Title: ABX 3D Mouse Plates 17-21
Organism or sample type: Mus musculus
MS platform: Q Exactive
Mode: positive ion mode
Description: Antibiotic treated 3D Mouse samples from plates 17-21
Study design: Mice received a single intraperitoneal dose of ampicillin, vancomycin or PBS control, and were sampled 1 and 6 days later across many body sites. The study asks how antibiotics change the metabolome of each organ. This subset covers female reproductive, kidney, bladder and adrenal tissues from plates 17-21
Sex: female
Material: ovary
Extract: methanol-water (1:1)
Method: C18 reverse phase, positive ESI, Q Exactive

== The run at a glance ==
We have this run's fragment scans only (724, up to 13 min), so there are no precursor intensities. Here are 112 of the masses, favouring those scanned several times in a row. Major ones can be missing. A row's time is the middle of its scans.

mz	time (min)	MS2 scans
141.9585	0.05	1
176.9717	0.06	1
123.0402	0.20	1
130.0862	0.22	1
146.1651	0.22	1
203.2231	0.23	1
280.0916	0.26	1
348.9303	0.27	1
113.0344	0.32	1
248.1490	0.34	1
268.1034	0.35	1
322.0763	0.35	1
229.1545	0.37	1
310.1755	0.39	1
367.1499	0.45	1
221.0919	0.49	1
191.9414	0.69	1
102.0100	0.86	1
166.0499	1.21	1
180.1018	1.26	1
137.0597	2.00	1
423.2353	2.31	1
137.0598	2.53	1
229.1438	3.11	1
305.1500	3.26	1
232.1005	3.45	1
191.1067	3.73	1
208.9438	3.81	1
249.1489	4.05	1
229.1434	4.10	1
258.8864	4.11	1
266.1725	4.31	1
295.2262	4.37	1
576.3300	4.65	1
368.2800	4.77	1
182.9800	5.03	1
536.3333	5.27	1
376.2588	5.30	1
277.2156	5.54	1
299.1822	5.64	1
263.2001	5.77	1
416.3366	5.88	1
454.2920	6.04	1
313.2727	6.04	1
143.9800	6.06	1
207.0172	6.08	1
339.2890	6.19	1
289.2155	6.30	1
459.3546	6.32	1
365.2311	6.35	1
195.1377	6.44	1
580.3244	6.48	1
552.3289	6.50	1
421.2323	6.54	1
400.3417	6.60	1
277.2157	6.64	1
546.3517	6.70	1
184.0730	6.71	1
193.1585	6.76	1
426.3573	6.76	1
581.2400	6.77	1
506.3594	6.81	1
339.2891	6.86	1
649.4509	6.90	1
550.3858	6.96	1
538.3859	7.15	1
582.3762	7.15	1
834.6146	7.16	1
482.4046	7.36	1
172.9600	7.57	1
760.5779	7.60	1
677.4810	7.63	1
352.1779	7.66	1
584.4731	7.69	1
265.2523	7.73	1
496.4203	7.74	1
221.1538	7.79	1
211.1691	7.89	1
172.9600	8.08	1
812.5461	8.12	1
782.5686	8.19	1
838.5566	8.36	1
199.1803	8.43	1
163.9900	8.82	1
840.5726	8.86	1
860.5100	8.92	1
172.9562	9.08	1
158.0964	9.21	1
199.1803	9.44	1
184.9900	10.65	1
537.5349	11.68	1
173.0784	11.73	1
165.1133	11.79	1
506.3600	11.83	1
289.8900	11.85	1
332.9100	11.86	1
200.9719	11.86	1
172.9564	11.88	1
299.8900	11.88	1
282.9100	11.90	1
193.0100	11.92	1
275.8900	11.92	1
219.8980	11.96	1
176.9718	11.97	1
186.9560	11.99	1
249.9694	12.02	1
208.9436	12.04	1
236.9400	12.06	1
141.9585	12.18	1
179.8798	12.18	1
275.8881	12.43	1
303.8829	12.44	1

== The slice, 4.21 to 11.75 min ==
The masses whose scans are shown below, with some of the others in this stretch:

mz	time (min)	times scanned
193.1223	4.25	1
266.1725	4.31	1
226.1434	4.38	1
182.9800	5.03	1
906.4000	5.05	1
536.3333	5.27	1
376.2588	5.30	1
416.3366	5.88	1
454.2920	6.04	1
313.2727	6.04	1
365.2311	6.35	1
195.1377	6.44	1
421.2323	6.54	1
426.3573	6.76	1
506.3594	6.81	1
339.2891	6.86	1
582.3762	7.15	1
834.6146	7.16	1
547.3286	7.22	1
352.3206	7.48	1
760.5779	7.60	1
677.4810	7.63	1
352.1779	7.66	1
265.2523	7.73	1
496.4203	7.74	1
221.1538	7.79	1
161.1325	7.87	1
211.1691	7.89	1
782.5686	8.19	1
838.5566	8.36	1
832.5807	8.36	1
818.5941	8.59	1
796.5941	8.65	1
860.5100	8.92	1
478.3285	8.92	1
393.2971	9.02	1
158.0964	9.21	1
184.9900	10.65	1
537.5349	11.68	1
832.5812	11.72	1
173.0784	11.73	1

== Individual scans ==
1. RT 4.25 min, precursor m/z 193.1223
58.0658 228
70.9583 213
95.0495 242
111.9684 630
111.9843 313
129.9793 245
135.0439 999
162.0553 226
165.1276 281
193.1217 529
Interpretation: Ion formula C12H17O2+; adduct and structure open.

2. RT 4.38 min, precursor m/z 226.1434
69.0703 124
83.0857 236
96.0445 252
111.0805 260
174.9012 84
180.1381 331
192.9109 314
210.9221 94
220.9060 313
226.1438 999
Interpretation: Tentative composition C12H20NO3+. This spectrum alone may not be enough to confirm it.
Annotated peaks:
- 226.1438: C12H20NO3+ precursor
- 180.1381: C11H18NO+
- 111.0805: C7H11O+
- 96.0445: C5H6NO+
- 83.0857: C6H11+
- 69.0703: C5H9+

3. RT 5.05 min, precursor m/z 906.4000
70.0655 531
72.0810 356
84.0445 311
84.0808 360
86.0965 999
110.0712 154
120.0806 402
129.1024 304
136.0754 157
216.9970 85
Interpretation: Small ions: 136.0754 C8H10NO+, 129.1024 C6H13N2O+, 120.0806 C8H10N+, 110.0712 C5H8N3+, 86.0965 C5H12N+, 84.0808 C5H10N+, 84.0445 C4H6NO+, 72.0810 C4H10N+, 70.0655 C4H8N+. Possible markers: 136.0754 (tyrosine immonium), 120.0806 (phenylalanine immonium), 110.0712 (histidine immonium).

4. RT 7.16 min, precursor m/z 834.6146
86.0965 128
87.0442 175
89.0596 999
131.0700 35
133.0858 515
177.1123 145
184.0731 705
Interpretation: Small ions: 133.0858 C6H13O3+, 89.0596 C4H9O2+, 87.0442 C4H7O2+, 86.0965 C5H12N+. Possible markers: 133.0858 (polyethylene glycol unit), 89.0596 (polyethylene glycol unit).

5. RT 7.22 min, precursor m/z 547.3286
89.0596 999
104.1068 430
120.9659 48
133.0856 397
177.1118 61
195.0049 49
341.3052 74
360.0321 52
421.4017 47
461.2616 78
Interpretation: Small ions: 133.0856 C6H13O3+, 104.1068 C5H14NO+, 89.0596 C4H9O2+. Possible markers: 133.0856 (polyethylene glycol unit), 104.1068 (choline), 89.0596 (polyethylene glycol unit).

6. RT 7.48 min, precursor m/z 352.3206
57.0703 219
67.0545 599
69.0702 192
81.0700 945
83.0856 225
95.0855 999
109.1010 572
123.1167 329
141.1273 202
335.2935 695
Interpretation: A weak lead: FA 22:3, C22H38O2, [M+NH4]+.
Annotated peaks:
- 335.2935: C22H39O2+
- 141.1273: C9H17O+
- 123.1167: C9H15+
- 109.1010: C8H13+
- 95.0855: C7H11+
- 83.0856: C6H11+
- 81.0700: C6H9+
- 69.0702: C5H9+
- 67.0545: C5H7+
- 57.0703: C4H9+

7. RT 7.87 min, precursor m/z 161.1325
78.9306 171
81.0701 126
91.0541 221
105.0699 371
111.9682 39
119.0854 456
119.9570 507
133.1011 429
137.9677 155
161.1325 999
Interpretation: Ion formula C12H17+; adduct and structure open.
Annotated peaks:
- 161.1325: C12H17+ precursor
- 133.1011: C10H13+
- 119.0854: C9H11+
- 105.0699: C8H9+
- 91.0541: C7H7+
- 81.0701: C6H9+
Chance of each structure for C12H18O [M+H-H2O]+:
- CC1(C)C2CC=C(C3(O)CC3)C1C2 0.13
- 2-ethenyl-6-ethylidenebicyclo[2.2.2]octan-2-ol, C=CC1(O)CC2CCC1C(=CC)C2 0.08
- something else 0.79

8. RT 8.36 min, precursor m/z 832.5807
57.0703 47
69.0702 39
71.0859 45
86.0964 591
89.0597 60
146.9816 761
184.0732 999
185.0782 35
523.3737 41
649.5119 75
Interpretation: Tentative composition C46H84NNaO8P+.
Annotated peaks:
- 146.9816: C2H5NaO4P+
- 86.0964: C5H12N+
- 71.0859: C5H11+
- 57.0703: C4H9+

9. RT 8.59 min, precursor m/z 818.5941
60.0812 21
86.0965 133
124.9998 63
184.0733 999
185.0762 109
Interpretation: Likely the lipid PC 36:2;O2 (C44H84NO10P, [M+H]+).
Annotated peaks:
- 184.0733: C5H15NO4P+
- 124.9998: C2H6O4P+
- 86.0965: C5H12N+

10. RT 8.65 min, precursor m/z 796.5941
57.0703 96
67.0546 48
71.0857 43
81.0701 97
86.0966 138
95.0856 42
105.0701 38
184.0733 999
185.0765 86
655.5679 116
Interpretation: Small ions: 86.0966 C5H12N+, 81.0701 C6H9+, 57.0703 C4H9+.

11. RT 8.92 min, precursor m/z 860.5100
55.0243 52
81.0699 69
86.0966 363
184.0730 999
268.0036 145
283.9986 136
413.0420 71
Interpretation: Small ions: 86.0966 C5H12N+, 81.0699 C6H9+.

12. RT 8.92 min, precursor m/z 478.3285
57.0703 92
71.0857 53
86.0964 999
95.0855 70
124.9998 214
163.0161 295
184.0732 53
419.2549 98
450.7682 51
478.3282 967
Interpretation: A weak lead: LPC 16:0, C24H50NO7P, [M+H-H2O]+.
Annotated peaks:
- 478.3282: C24H49NO6P+ precursor
- 419.2549: C21H40O6P+
- 184.0732: C5H15NO4P+
- 163.0161: C5H8O4P+
- 124.9998: C2H6O4P+
- 95.0855: C7H11+
- 86.0964: C5H12N+
- 71.0857: C5H11+
- 57.0703: C4H9+

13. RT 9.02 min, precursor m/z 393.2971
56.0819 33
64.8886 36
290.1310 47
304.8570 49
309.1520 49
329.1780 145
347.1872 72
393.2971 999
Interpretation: Ion formula C22H42NaO4+; adduct and structure open. Another ion of the same compound would help confirm this.

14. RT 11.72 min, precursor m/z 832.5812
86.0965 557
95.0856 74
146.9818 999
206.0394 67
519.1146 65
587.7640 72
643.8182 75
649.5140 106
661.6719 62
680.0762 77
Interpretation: Likely the lipid PC 38:4 (C46H84NO8P, [M+Na]+). Another ion of the same compound would help confirm this.
Annotated peaks:
- 146.9818: C2H5NaO4P+
- 95.0856: C7H11+
- 86.0965: C5H12N+

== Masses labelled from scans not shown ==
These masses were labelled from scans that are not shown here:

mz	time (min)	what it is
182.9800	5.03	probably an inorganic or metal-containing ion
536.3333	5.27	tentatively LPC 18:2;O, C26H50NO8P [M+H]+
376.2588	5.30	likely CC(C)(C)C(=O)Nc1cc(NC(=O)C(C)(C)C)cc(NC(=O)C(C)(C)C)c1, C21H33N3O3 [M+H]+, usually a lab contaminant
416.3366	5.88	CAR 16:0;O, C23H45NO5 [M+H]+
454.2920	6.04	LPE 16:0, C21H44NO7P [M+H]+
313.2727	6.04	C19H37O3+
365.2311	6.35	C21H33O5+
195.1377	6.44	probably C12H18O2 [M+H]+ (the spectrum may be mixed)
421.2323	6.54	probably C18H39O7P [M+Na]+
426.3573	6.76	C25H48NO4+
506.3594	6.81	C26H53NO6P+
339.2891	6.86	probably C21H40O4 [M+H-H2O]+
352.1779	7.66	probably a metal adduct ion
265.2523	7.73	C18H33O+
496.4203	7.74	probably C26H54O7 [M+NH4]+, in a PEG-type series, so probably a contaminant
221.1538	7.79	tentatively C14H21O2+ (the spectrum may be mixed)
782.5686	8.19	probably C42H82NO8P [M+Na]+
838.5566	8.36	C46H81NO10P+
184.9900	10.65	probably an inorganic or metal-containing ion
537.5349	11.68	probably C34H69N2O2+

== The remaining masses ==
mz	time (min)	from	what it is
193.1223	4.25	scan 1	probably C12H17O2+
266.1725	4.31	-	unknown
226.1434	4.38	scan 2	tentatively C12H20NO3+
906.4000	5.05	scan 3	unknown
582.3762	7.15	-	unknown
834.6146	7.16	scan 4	unknown
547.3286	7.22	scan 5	unknown
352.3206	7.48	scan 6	tentatively FA 22:3, C22H38O2 [M+NH4]+
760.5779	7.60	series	probably a PEG-type polymer or detergent, one of a series with steps of C2H4O
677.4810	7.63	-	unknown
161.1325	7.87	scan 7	C12H17+
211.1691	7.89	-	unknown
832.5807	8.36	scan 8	tentatively C46H84NNaO8P+
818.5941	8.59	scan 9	likely PC 36:2;O2, C44H84NO10P [M+H]+
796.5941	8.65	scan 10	unknown
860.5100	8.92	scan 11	unknown
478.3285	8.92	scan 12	tentatively LPC 16:0, C24H50NO7P [M+H-H2O]+
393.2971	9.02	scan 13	probably C22H42NaO4+
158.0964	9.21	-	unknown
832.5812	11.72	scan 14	likely PC 38:4, C46H84NO8P [M+Na]+
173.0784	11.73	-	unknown